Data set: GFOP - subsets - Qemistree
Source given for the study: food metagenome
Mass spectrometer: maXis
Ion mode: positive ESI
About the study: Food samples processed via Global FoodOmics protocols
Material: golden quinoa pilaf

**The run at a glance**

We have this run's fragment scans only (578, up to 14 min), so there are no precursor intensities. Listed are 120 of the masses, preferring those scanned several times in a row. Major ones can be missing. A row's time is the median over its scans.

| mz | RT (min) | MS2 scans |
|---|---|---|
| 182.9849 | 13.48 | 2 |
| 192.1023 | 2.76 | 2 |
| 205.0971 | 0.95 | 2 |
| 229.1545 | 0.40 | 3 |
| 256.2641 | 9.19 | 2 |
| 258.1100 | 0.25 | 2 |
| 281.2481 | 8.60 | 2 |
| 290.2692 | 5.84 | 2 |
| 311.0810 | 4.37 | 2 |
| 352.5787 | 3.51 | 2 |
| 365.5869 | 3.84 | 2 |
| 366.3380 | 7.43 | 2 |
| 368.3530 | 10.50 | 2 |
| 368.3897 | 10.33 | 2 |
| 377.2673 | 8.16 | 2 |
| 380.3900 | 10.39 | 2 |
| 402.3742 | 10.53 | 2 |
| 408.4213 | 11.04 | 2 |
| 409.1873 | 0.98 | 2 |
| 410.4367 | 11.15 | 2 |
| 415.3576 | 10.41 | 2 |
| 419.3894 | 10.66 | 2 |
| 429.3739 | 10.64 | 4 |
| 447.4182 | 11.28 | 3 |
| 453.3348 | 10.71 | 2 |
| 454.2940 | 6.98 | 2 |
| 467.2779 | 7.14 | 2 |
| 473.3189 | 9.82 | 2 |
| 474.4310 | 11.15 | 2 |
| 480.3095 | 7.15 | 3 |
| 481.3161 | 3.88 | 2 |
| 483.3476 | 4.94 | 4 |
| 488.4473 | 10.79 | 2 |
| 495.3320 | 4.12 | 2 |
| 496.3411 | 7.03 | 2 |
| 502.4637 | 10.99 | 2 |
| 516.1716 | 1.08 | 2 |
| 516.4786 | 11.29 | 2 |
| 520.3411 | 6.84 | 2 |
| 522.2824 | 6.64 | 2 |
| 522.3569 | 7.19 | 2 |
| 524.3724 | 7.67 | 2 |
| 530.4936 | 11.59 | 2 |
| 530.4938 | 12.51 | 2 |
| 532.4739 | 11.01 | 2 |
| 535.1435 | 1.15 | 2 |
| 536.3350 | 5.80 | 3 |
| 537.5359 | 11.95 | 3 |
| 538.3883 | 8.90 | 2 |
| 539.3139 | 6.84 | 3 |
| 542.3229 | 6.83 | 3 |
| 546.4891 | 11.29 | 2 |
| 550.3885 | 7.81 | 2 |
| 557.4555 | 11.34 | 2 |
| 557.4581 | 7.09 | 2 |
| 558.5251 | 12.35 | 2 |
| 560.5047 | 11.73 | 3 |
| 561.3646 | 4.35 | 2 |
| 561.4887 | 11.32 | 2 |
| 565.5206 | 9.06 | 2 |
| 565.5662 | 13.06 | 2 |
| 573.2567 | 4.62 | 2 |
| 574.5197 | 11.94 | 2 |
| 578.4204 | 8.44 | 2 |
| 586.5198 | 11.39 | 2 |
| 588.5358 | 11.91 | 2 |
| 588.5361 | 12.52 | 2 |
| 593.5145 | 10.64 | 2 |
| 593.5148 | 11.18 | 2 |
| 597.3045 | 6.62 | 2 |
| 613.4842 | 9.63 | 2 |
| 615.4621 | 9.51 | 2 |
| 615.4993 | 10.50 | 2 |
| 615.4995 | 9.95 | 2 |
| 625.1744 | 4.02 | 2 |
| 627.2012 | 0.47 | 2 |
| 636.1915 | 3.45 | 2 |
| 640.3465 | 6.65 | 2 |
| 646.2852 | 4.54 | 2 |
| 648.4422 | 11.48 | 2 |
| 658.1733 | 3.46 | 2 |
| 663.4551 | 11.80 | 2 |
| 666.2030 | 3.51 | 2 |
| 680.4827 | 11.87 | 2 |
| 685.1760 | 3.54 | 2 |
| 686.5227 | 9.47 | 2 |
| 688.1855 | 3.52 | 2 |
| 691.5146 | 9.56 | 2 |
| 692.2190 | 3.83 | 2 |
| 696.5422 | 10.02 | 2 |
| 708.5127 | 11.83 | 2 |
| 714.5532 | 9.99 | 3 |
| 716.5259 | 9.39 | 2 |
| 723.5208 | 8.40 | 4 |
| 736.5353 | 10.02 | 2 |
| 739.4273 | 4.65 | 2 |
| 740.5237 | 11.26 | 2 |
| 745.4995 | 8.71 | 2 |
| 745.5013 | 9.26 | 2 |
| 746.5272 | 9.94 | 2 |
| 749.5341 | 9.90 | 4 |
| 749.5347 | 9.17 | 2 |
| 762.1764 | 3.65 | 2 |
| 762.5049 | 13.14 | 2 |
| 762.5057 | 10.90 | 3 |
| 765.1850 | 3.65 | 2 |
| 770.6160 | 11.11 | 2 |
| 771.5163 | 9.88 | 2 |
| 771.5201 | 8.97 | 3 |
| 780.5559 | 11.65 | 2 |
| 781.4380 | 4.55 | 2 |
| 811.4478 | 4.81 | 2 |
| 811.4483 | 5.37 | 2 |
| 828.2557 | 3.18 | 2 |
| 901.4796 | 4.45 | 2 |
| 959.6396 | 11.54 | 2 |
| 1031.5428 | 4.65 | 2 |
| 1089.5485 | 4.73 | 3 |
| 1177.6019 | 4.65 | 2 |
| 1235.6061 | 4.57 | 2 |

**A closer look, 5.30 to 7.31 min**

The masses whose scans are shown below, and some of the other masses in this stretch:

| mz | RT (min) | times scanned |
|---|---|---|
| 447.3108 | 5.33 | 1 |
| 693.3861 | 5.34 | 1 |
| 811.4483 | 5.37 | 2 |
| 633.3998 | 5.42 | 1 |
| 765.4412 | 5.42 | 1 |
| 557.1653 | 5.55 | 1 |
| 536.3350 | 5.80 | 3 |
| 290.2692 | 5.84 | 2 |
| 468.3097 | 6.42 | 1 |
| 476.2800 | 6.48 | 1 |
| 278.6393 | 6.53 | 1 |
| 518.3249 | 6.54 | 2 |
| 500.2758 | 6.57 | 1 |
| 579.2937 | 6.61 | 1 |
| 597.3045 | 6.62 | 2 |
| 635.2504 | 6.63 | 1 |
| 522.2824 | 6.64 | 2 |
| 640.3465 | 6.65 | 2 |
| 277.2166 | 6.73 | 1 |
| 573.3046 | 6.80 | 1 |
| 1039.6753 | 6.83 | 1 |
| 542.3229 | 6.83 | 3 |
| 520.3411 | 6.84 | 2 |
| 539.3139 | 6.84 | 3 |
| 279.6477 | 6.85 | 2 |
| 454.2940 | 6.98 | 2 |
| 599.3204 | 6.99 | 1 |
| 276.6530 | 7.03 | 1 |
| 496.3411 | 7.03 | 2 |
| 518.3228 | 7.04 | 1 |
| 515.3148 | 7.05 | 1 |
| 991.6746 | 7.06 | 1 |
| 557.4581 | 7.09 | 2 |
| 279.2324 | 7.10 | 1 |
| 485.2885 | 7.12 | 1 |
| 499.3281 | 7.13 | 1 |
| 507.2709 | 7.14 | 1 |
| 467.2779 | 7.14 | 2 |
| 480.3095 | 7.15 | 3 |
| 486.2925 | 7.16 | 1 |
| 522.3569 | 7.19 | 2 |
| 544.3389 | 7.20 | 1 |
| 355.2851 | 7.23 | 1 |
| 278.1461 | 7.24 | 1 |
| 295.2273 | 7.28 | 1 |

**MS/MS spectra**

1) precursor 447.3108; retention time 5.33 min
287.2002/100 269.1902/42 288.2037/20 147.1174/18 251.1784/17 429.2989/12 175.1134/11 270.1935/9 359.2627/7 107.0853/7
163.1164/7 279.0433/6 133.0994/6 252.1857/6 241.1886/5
C27H43O5+; most likely C27H42O5 as [M+H]+. No structure assigned.
Ranked candidates for C27H42O5 [M+H]+: 15% CC1COC2(CC1O)OC1CC3C4CC(=O)C5CC(O)CCC5(C)C4CCC3(C)C1C2C (in silico); 4% Cepagenin, CC1COC2(CC1O)OC1CC3C4CC=C5CC(O)CC(O)C5(C)C4CCC3(C)C1C2C; 3% CC1C2C(CC3C4CC=C5CC(O)CC(O)C5(C)C4CCC32C)OC12CCC(C)(CO)O2; 3% Karatavegenin C, CC1COC2(CC1O)OC1CC3C4CC=C5CC(O)C(O)CC5(C)C4CCC3(C)C1C2C; 75% not listed
Assigned peaks: m/z 429.2989 C27H41O4+ (H2O lost); m/z 287.2002 C19H27O2+; m/z 269.1902 C19H25O+; m/z 147.1174 C11H15+; m/z 107.0853 C8H11+

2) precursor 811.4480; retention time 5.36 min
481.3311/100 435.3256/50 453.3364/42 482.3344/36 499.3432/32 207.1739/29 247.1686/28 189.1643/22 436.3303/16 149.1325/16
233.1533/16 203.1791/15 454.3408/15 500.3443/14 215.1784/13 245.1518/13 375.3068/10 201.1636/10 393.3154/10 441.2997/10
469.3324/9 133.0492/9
[M+H]+ of C42H66O15; a weak lead is Esculentoside C, COC(=O)C1(C)CCC2(C(=O)O)CCC3(C)C(=CCC4C5(C)CCC(OC6OCC(OC7OC(CO)C(O)C(O)C7O)C(O)C6O)C(C)(CO)C5CCC43C)C2C1 or something close to it. Class: Prenol lipids.
Ranked candidates for C42H66O15 [M+H]+: 13% Esculentoside C, COC(=O)C1(C)CCC2(C(=O)O)CCC3(C)C(=CCC4C5(C)CCC(OC6OCC(OC7OC(CO)C(O)C(O)C7O)C(O)C6O)C(C)(CO)C5CCC43C)C2C1; 13% COC(=O)C1(C)CCC2(C(=O)OC3OC(CO)C(O)C(O)C3O)CCC3(C)C(=CCC4C5(C)CCC(OC6OCC(O)C(O)C6O)C(C)(CO)C5CCC43C)C2C1; 7% COC(=O)C1(C)CCC2(C(=O)O)CCC3(C)C(=CCC4C5(C)CCC(OC6OCC(O)C(O)C6OC6OC(CO)C(O)C(O)C6O)C(C)(CO)C5CCC43C)C2C1; 67% not listed
Assigned peaks: m/z 499.3432 C31H47O5+; m/z 481.3311 C31H45O4+; m/z 469.3324 C30H45O4+; m/z 453.3364 C30H45O3+; m/z 441.2997 C28H41O4+; m/z 435.3256 C30H43O2+; m/z 393.3154 C28H41O+; m/z 375.3068 C28H39+; m/z 247.1686 C16H23O2+; m/z 233.1533 C15H21O2+; m/z 207.1739 C14H23O+; m/z 203.1791 C15H23+; m/z 201.1636 C15H21+; m/z 189.1643 C14H21+; m/z 149.1325 C11H17+; m/z 133.0492 C5H9O4+

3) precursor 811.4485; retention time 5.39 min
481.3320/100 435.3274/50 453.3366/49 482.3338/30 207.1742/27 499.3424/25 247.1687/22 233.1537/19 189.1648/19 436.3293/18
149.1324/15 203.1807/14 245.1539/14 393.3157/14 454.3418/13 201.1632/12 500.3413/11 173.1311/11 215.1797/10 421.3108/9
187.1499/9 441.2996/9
[M+H]+ of C42H66O15; a weak lead is Esculentoside C, COC(=O)C1(C)CCC2(C(=O)O)CCC3(C)C(=CCC4C5(C)CCC(OC6OCC(OC7OC(CO)C(O)C(O)C7O)C(O)C6O)C(C)(CO)C5CCC43C)C2C1 or something close to it.
Ranked candidates for C42H66O15 [M+H]+: 13% Esculentoside C, COC(=O)C1(C)CCC2(C(=O)O)CCC3(C)C(=CCC4C5(C)CCC(OC6OCC(OC7OC(CO)C(O)C(O)C7O)C(O)C6O)C(C)(CO)C5CCC43C)C2C1; 13% COC(=O)C1(C)CCC2(C(=O)OC3OC(CO)C(O)C(O)C3O)CCC3(C)C(=CCC4C5(C)CCC(OC6OCC(O)C(O)C6O)C(C)(CO)C5CCC43C)C2C1; 7% COC(=O)C1(C)CCC2(C(=O)O)CCC3(C)C(=CCC4C5(C)CCC(OC6OCC(O)C(O)C6OC6OC(CO)C(O)C(O)C6O)C(C)(CO)C5CCC43C)C2C1; 67% not listed
Assigned peaks: m/z 499.3424 C31H47O5+; m/z 481.3320 C31H45O4+; m/z 453.3366 C30H45O3+; m/z 441.2996 C28H41O4+; m/z 435.3274 C30H43O2+; m/z 421.3108 C29H41O2+; m/z 393.3157 C28H41O+; m/z 247.1687 C16H23O2+; m/z 245.1539 C16H21O2+; m/z 233.1537 C15H21O2+; m/z 215.1797 C16H23+; m/z 207.1742 C14H23O+; m/z 201.1632 C15H21+; m/z 189.1648 C14H21+; m/z 149.1324 C11H17+

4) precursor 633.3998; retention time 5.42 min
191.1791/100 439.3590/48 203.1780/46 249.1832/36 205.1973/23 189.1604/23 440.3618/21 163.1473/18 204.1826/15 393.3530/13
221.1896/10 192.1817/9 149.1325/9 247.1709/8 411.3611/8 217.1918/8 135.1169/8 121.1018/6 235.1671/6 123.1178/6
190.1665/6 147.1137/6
The ion is C36H57O9+. This scan alone may not settle the call.

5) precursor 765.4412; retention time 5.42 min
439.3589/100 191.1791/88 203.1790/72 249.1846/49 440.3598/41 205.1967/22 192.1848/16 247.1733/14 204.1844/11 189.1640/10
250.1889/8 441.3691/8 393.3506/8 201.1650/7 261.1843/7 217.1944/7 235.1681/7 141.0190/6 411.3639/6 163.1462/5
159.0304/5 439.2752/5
C41H65O13+; most likely C41H64O13 as [M+H]+. No structure assigned.
Ranked candidates for C41H64O13 [M+H]+: 26% Momordin Ic, CC1(C)CCC2(C(=O)O)CCC3(C)C(=CCC4C5(C)CCC(OC6OC(C(=O)O)C(O)C(OC7OCC(O)C(O)C7O)C6O)C(C)(C)C5CCC43C)C2C1; 22% Narcissiflorine, CC1(C)CCC2(C(=O)O)CCC3(C)C(=CCC4C5(C)CCC(OC6OC(C(=O)O)C(OC7OC(CO)C(O)C7O)C(O)C6O)C(C)(C)C5CCC43C)C2C1; 5% CC1(C)CCC2(C(=O)O)CCC3(C)C(=CCC4C5(C)CCC(OC6OC(C(=O)O)C(O)C(O)C6OC6OCC(O)C(O)C6O)C(C)(C)C5CCC43C)C2C1; 47% not listed
Assigned peaks: m/z 439.3589 C30H47O2+; m/z 411.3639 C29H47O+; m/z 393.3506 C29H45+; m/z 261.1843 C17H25O2+; m/z 249.1846 C16H25O2+; m/z 217.1944 C16H25+; m/z 203.1790 C15H23+; m/z 191.1791 C14H23+; m/z 189.1640 C14H21+; m/z 141.0190 C6H5O4+

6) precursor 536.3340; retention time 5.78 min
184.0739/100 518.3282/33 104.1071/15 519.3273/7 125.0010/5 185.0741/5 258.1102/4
C26H51NO8P+; most likely C26H50NO8P as [M+H]+. No structure assigned. Class: Glycerophospholipids.
Assigned peaks: m/z 258.1102 C8H21NO6P+; m/z 184.0739 C5H15NO4P+; m/z 104.1071 C5H14NO+

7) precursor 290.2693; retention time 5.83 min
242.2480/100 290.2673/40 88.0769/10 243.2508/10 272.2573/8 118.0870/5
C16H36NO3+; most likely C16H35NO3 as [M+H]+. No structure assigned.
Ranked candidates for C16H35NO3 [M+H]+: 46% N,N-bis(2-hydroxyethyl)dodecan-1-amine oxide, CCCCCCCCCCCC[N+]([O-])(CCO)CCO; 54% not listed
Assigned peaks: m/z 290.2673 C16H36NO3+ (precursor); m/z 242.2480 C15H32NO+ (CH4O2 lost); m/z 118.0870 C5H12NO2+

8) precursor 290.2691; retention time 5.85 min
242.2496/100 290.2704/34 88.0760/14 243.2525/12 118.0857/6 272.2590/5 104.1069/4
The ion is C16H36NO3+. This scan alone may not settle the call.

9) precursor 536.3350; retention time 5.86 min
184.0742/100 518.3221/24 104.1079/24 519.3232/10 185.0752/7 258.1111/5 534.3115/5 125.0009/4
C26H51NO8P+; most likely C26H50NO8P as [M+H]+. No structure assigned. Class: Glycerophospholipids.
Assigned peaks: m/z 518.3221 C26H49NO7P+ (H2O lost); m/z 258.1111 C8H21NO6P+; m/z 184.0742 C5H15NO4P+; m/z 125.0009 C2H6O4P+; m/z 104.1079 C5H14NO+

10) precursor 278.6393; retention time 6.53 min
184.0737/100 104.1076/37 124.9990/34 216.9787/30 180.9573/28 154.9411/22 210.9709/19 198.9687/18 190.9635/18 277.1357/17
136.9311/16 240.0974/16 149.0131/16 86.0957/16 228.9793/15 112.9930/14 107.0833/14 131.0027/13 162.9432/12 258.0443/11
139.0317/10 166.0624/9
No confident match or formula.

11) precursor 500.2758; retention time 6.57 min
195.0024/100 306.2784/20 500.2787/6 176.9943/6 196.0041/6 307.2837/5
C23H44NNaO7P+; most likely C23H44NO7P as [M+Na]+. No structure assigned. Class: Glycerophospholipids.
Ranked candidates for C23H44NO7P [M+Na]+: 24% GP-NAE 18:2, CCCCCC=CCC=CCCCCCCCC(=O)NCCOP(=O)(O)OCC(O)CO; 76% not listed
Assigned peaks: m/z 500.2787 C23H44NNaO7P+ (precursor); m/z 195.0024 C3H9NaO6P+

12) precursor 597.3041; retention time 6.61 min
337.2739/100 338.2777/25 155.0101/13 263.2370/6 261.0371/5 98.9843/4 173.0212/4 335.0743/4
Tentatively the lipid LPI 18:2 (C27H49O12P, [M+H]+).
Assigned peaks: m/z 337.2739 C21H37O3+; m/z 335.0743 C9H20O11P+; m/z 263.2370 C18H31O+; m/z 261.0371 C6H14O9P+; m/z 173.0212 C3H10O6P+; m/z 155.0101 C3H8O5P+; m/z 98.9843 H4O4P+

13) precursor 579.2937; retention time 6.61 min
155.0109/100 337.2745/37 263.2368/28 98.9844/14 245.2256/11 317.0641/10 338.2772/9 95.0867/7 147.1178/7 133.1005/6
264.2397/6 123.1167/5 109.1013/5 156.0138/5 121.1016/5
Elutes with scan 12, and the two masses fit one molecule, C27H49O12P, as [M+H]+ there and [M+H-H2O]+ here. That would make the ion C27H48O11P+.
Assigned peaks: m/z 337.2745 C21H37O3+; m/z 317.0641 C9H18O10P+; m/z 263.2368 C18H31O+; m/z 245.2256 C18H29+; m/z 155.0109 C3H8O5P+; m/z 147.1178 C11H15+; m/z 133.1005 C10H13+; m/z 123.1167 C9H15+; m/z 121.1016 C9H13+; m/z 109.1013 C8H13+; m/z 98.9844 H4O4P+

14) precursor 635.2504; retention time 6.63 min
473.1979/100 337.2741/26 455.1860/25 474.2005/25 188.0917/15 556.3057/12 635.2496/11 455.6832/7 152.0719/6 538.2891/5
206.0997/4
Neutral losses: C6H10O5 to 473.1979, C6H12O6 to 455.1860.

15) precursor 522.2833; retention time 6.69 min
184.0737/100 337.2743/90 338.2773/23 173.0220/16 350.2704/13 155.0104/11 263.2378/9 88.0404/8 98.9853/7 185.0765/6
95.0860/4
Tentatively the lipid LPS 18:2 (C24H44NO9P, [M+H]+).
Assigned peaks: m/z 350.2704 C21H36NO3+; m/z 337.2743 C21H37O3+; m/z 263.2378 C18H31O+; m/z 184.0737 C5H15NO4P+; m/z 173.0220 C3H10O6P+; m/z 155.0104 C3H8O5P+; m/z 98.9853 H4O4P+; m/z 95.0860 C7H11+; m/z 88.0404 C3H6NO2+

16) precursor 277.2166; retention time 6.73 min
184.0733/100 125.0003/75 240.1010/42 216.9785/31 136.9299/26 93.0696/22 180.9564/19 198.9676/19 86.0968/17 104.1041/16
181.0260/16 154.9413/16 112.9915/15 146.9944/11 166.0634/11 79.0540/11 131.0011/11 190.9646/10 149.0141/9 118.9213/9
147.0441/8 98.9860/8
Small ions: 93.0696 C7H9+, 86.0968 C5H12N+, 79.0540 C6H7+.

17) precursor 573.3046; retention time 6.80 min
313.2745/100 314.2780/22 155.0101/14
Probably LPI 16:0, C25H49O12P, as [M+H]+.
Assigned peaks: m/z 313.2745 C19H37O3+; m/z 155.0101 C3H8O5P+

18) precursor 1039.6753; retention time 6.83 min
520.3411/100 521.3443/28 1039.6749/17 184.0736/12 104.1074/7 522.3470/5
Ion formula probably C52H101N2O14P2+. Some main peaks are unassigned, so the spectrum may be mixed.

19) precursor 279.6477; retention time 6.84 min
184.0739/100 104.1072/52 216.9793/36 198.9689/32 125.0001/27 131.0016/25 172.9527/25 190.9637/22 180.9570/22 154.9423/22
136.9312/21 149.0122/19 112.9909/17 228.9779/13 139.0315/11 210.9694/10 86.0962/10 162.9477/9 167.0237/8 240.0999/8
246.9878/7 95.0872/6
Unknown.

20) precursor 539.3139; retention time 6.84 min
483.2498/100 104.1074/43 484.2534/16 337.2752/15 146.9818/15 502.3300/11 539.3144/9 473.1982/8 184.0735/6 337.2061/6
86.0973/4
Neutral losses: C4H8 to 483.2498. Small ions: 104.1074 C5H14NO+. Possible markers: 104.1074 (choline).

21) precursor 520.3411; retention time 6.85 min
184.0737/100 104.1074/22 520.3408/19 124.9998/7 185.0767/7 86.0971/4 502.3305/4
Lipid: LPC 18:2 (C26H50NO7P, [M+H]+).
Assigned peaks: m/z 520.3408 C26H51NO7P+ (precursor); m/z 502.3305 C26H49NO6P+ (H2O lost); m/z 184.0737 C5H15NO4P+; m/z 124.9998 C2H6O4P+; m/z 104.1074 C5H14NO+; m/z 86.0971 C5H12N+

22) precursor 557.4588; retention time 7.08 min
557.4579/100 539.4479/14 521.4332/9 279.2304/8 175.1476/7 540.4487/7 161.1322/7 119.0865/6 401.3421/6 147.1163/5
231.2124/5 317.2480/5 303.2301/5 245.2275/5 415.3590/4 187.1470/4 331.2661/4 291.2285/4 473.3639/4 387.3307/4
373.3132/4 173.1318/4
The ion is C36H61O4+. This scan alone may not settle the call.

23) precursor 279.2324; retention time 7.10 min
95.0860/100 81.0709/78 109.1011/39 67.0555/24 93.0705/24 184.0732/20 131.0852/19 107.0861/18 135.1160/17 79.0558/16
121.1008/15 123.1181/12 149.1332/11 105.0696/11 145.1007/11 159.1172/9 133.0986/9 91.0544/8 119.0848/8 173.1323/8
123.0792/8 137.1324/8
Probably FA 18:3, C18H30O2, as [M+H]+.
Assigned peaks: m/z 149.1332 C11H17+; m/z 145.1007 C11H13+; m/z 137.1324 C10H17+; m/z 135.1160 C10H15+; m/z 131.0852 C10H11+; m/z 121.1008 C9H13+; m/z 119.0848 C9H11+; m/z 109.1011 C8H13+; m/z 107.0861 C8H11+; m/z 105.0696 C8H9+; m/z 95.0860 C7H11+; m/z 93.0705 C7H9+; m/z 91.0544 C7H7+; m/z 81.0709 C6H9+

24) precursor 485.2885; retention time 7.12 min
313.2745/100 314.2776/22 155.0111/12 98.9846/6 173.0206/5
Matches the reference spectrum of LPG 16:0: C22H45O9P, ion [M+H]+.
Assigned peaks: m/z 313.2745 C19H37O3+; m/z 173.0206 C3H10O6P+; m/z 155.0111 C3H8O5P+

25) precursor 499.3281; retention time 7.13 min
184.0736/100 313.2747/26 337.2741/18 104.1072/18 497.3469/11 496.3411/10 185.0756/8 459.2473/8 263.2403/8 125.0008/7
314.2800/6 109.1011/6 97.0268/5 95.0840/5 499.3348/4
Neutral losses: C6H10O5 to 337.2741. Small ions: 109.1011 C8H13+, 104.1072 C5H14NO+. Possible markers: 104.1072 (choline).

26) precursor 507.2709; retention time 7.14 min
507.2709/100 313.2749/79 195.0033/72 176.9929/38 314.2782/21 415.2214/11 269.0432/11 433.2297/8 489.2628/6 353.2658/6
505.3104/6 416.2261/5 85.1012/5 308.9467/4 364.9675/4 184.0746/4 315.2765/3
Comes out with scan 24, and together they fit one molecule, C22H45O9P, as [M+H]+ there and [M+Na]+ here. Probably LPG 16:0, C22H45O9P, as [M+Na]+.
Assigned peaks: m/z 507.2709 C22H45NaO9P+ (precursor); m/z 415.2214 C19H37NaO6P+ (C3H8O3 lost); m/z 353.2658 C19H38NaO4+; m/z 313.2749 C19H37O3+; m/z 195.0033 C3H9NaO6P+; m/z 176.9929 C3H7NaO5P+; m/z 85.1012 C6H13+

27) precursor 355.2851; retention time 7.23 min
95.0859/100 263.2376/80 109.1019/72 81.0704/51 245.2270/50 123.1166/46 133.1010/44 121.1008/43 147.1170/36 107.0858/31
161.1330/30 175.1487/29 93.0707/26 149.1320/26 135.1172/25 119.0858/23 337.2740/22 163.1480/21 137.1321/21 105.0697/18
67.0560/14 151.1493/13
C21H39O4+; most likely C21H38O4 as [M+H]+. No structure assigned.
Assigned peaks: m/z 337.2740 C21H37O3+ (H2O lost); m/z 263.2376 C18H31O+ (C3H8O3 lost); m/z 245.2270 C18H29+; m/z 175.1487 C13H19+; m/z 163.1480 C12H19+; m/z 161.1330 C12H17+; m/z 151.1493 C11H19+; m/z 149.1320 C11H17+; m/z 147.1170 C11H15+; m/z 137.1321 C10H17+; m/z 135.1172 C10H15+; m/z 133.1010 C10H13+; m/z 123.1166 C9H15+; m/z 121.1008 C9H13+; m/z 119.0858 C9H11+; m/z 109.1019 C8H13+; m/z 107.0858 C8H11+; m/z 105.0697 C8H9+; m/z 95.0859 C7H11+; m/z 93.0707 C7H9+; m/z 81.0704 C6H9+

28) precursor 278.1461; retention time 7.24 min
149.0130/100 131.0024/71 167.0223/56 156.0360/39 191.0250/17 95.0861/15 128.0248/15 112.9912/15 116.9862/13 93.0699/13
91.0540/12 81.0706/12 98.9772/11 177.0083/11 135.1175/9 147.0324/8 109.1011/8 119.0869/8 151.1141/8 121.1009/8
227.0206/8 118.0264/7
Small ions: 121.1009 C9H13+, 109.1011 C8H13+, 95.0861 C7H11+, 93.0699 C7H9+, 91.0540 C7H7+.

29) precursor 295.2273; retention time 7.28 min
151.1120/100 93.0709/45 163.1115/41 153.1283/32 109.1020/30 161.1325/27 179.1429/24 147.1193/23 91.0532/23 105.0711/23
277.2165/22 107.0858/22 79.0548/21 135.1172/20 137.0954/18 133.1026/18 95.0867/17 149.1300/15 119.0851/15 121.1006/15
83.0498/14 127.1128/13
C18H31O3+; most likely C18H30O3 as [M+H]+. No structure assigned.
Assigned peaks: m/z 277.2165 C18H29O2+ (H2O lost); m/z 179.1429 C12H19O+; m/z 163.1115 C11H15O+; m/z 161.1325 C12H17+; m/z 153.1283 C10H17O+; m/z 151.1120 C10H15O+; m/z 137.0954 C9H13O+; m/z 135.1172 C10H15+; m/z 127.1128 C8H15O+; m/z 121.1006 C9H13+; m/z 119.0851 C9H11+; m/z 109.1020 C8H13+; m/z 107.0858 C8H11+; m/z 93.0709 C7H9+; m/z 83.0498 C5H7O+; m/z 79.0548 C6H7+

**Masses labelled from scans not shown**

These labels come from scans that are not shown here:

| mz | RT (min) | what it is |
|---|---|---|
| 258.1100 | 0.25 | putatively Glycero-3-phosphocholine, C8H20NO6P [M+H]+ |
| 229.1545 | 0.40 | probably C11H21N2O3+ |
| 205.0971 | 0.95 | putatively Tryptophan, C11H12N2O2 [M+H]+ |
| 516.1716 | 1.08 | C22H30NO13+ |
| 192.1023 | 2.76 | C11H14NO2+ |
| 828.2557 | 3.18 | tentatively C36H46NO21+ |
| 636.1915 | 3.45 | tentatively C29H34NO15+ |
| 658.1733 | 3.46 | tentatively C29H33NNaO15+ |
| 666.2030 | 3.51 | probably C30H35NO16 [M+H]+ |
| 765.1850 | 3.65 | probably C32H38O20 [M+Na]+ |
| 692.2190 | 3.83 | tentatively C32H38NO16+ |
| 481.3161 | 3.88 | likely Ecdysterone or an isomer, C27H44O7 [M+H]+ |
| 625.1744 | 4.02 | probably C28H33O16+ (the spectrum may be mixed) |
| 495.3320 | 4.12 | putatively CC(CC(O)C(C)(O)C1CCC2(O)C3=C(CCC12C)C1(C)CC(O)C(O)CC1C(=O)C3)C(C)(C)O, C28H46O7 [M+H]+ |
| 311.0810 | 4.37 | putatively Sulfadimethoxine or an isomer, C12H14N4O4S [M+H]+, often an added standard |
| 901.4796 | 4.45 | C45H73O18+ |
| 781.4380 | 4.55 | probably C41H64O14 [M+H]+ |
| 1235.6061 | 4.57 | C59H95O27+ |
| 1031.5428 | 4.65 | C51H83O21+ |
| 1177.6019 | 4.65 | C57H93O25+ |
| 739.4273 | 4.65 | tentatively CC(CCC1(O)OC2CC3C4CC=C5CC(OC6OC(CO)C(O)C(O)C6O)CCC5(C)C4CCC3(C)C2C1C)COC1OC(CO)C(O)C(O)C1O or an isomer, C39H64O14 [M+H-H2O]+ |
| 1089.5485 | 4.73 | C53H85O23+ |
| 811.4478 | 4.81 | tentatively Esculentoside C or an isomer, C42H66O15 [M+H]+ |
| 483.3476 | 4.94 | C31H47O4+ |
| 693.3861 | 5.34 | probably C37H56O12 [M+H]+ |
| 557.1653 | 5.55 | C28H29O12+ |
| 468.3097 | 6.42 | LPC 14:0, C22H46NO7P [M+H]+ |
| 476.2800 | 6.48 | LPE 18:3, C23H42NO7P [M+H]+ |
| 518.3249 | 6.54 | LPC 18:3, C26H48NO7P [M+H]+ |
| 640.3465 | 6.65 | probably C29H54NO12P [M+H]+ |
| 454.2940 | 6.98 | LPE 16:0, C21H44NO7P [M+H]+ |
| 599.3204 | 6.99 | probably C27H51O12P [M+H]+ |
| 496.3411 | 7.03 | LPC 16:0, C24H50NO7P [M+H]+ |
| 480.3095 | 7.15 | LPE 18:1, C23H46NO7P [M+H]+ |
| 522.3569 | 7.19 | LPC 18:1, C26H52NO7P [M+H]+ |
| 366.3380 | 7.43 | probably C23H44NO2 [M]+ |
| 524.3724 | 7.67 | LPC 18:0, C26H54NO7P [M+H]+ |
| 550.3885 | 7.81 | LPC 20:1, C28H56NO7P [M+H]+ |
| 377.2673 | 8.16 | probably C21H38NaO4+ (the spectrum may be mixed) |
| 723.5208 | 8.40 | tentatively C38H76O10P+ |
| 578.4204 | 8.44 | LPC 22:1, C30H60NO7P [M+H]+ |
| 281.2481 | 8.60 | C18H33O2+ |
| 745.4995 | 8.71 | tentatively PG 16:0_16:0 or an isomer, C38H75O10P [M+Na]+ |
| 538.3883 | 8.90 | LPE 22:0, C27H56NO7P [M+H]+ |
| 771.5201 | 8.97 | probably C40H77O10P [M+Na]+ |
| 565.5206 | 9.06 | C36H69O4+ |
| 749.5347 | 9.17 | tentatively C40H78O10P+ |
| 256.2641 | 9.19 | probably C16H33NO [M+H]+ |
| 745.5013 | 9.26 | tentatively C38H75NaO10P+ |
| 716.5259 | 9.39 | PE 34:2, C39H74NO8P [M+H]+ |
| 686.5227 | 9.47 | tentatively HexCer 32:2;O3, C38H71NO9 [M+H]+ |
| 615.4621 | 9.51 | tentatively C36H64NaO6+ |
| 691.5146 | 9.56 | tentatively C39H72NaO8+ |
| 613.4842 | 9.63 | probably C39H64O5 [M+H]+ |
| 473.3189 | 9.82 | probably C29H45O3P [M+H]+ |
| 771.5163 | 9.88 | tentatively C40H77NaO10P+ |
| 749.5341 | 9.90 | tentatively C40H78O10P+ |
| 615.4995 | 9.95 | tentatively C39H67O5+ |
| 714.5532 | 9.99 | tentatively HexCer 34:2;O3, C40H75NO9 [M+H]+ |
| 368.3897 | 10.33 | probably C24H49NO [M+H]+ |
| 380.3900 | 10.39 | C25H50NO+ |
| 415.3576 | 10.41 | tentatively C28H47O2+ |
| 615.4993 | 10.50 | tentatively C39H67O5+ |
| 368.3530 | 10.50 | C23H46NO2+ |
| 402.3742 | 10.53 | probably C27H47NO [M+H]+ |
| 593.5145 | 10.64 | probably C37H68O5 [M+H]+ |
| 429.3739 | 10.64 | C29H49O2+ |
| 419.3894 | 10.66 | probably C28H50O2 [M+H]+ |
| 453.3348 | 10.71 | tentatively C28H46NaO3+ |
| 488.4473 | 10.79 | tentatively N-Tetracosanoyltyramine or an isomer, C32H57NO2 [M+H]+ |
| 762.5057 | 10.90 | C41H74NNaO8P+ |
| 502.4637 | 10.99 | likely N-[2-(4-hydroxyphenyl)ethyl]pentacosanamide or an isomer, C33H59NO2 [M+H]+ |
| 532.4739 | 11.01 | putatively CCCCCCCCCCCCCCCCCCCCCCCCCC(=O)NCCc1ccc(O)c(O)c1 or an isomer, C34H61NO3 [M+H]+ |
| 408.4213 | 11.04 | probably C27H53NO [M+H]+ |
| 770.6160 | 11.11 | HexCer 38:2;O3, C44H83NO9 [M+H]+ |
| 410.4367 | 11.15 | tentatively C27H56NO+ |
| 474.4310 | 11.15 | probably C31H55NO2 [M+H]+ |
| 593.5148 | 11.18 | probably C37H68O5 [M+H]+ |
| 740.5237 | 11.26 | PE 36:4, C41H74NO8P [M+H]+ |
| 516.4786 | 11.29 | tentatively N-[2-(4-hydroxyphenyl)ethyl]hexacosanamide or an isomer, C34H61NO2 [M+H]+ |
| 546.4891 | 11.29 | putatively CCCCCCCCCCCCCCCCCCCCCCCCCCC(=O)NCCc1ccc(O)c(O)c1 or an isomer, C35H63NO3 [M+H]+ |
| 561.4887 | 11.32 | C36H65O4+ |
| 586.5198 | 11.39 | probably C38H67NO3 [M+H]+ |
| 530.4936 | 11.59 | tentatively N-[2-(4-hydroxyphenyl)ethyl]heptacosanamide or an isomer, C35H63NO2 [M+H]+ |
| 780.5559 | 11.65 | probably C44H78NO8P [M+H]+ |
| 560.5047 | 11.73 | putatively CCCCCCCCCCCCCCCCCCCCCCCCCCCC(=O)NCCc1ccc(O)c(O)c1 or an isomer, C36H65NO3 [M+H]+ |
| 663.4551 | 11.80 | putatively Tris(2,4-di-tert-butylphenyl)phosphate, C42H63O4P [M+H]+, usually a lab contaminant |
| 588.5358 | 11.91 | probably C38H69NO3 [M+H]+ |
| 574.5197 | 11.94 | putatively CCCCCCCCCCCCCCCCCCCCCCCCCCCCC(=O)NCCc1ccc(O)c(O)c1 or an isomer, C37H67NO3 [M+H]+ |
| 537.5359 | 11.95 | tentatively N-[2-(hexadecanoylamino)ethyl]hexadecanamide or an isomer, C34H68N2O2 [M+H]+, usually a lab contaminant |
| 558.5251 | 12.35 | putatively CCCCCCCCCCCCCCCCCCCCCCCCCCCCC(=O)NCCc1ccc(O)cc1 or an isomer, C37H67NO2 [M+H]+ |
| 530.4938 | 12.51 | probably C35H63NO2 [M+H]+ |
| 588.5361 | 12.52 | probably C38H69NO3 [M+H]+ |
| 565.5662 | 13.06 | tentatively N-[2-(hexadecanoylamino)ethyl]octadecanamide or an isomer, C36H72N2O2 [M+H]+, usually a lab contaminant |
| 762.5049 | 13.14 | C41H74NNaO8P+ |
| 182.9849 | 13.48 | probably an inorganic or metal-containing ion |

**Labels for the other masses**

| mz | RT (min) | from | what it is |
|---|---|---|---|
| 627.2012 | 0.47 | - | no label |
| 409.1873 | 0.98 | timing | probably [2M+H]+ of the molecule that gives 205.0971 (putatively Tryptophan) |
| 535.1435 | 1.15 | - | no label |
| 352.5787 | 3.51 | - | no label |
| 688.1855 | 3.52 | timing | probably [M+Na]+ of the molecule that gives 666.2030 (C30H35NO16) |
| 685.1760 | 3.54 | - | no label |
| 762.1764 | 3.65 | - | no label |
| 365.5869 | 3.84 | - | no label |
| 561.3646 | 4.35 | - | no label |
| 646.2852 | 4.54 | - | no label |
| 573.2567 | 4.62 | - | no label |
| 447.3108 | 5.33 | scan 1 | probably C27H42O5 [M+H]+ |
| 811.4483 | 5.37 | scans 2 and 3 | tentatively Esculentoside C or an isomer, C42H66O15 [M+H]+ |
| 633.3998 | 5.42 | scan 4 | probably C36H57O9+ |
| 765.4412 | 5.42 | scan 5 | probably C41H64O13 [M+H]+ |
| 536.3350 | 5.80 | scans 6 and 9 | probably C26H50NO8P [M+H]+ |
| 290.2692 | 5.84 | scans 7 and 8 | probably C16H35NO3 [M+H]+ |
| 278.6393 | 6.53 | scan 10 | no label |
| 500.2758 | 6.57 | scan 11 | probably C23H44NO7P [M+Na]+ |
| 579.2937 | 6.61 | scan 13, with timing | probably [M+H-H2O]+ of the molecule that gives 597.3045 (tentatively LPI 18:2) |
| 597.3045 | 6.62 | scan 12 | tentatively LPI 18:2, C27H49O12P [M+H]+ |
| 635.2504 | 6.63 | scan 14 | no label |
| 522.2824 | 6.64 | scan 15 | tentatively LPS 18:2, C24H44NO9P [M+H]+ |
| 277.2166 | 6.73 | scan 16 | no label |
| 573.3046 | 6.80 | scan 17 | likely LPI 16:0, C25H49O12P [M+H]+ |
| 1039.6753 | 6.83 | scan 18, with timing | probably [2M+H]+ of the molecule that gives 520.3411 (LPC 18:2) |
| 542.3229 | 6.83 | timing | probably [M+Na]+ of the molecule that gives 520.3411 (LPC 18:2) |
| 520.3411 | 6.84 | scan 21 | LPC 18:2, C26H50NO7P [M+H]+ |
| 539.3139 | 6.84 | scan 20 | no label |
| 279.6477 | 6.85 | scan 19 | no label |
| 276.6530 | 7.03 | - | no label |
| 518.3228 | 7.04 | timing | probably [M+Na]+ of the molecule that gives 496.3411 (LPC 16:0) |
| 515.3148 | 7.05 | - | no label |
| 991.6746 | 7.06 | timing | probably [2M+H]+ of the molecule that gives 496.3411 (LPC 16:0) |
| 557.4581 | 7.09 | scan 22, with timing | probably [2M+H]+ of the molecule that gives 279.2324 (likely FA 18:3) |
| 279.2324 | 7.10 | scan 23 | likely FA 18:3, C18H30O2 [M+H]+ |
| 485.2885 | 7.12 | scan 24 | putatively LPG 16:0, C22H45O9P [M+H]+ |
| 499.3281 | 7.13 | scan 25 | no label |
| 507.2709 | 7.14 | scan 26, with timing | probably [M+Na]+ of the molecule that gives 485.2885 (putatively LPG 16:0) |
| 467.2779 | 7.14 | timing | probably [M+H-H2O]+ of the molecule that gives 485.2885 (putatively LPG 16:0) |
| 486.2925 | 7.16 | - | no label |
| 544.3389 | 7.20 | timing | probably [M+Na]+ of the molecule that gives 522.3569 (LPC 18:1) |
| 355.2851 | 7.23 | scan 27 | probably C21H38O4 [M+H]+ |
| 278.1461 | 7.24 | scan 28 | no label |
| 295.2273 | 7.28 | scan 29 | probably C18H30O3 [M+H]+ |
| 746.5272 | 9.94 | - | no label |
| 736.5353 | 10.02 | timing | probably [M+Na]+ of the molecule that gives 714.5532 (tentatively HexCer 34:2;O3) |
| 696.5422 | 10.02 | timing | probably [M+H-H2O]+ of the molecule that gives 714.5532 (tentatively HexCer 34:2;O3) |
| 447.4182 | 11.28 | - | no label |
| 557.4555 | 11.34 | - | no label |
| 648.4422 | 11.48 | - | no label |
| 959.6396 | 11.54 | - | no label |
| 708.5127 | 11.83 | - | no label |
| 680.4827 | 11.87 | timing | probably [M+NH4]+ of the molecule that gives 663.4551 (putatively Tris(2,4-di-tert-butylphenyl)phosphate), usually a lab contaminant |

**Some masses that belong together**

- At 0.95 min, 2 masses probably come from one molecule, putatively Tryptophan (C11H12N2O2): 205.0971 [M+H]+ and 409.1873 [2M+H]+.
- At 3.51 min, 2 masses probably come from one molecule, C30H35NO16: 666.2030 [M+H]+ and 688.1855 [M+Na]+.
- At 6.62 min, 2 masses probably come from one molecule, tentatively LPI 18:2 (C27H49O12P): 597.3045 [M+H]+ and 579.2937 [M+H-H2O]+.
- At 6.84 min, 3 masses probably come from one molecule, LPC 18:2 (C26H50NO7P): 520.3411 [M+H]+, 542.3229 [M+Na]+ and 1039.6753 [2M+H]+.
- At 7.03 min, 3 masses probably come from one molecule, LPC 16:0 (C24H50NO7P): 496.3411 [M+H]+, 518.3228 [M+Na]+ and 991.6746 [2M+H]+.
- At 7.10 min, 2 masses probably come from one molecule, likely FA 18:3 (C18H30O2): 279.2324 [M+H]+ and 557.4581 [2M+H]+.
- At 7.12 min, 3 masses probably come from one molecule, putatively LPG 16:0 (C22H45O9P): 485.2885 [M+H]+, 507.2709 [M+Na]+ and 467.2779 [M+H-H2O]+.
- At 7.19 min, 2 masses probably come from one molecule, LPC 18:1 (C26H52NO7P): 522.3569 [M+H]+ and 544.3389 [M+Na]+.
- At 9.99 min, 3 masses probably come from one molecule, tentatively HexCer 34:2;O3 (C40H75NO9): 714.5532 [M+H]+, 736.5353 [M+Na]+ and 696.5422 [M+H-H2O]+.
- At 11.80 min, 2 masses probably come from one molecule, putatively Tris(2,4-di-tert-butylphenyl)phosphate (C42H63O4P), usually a lab contaminant: 663.4551 [M+H]+ and 680.4827 [M+NH4]+.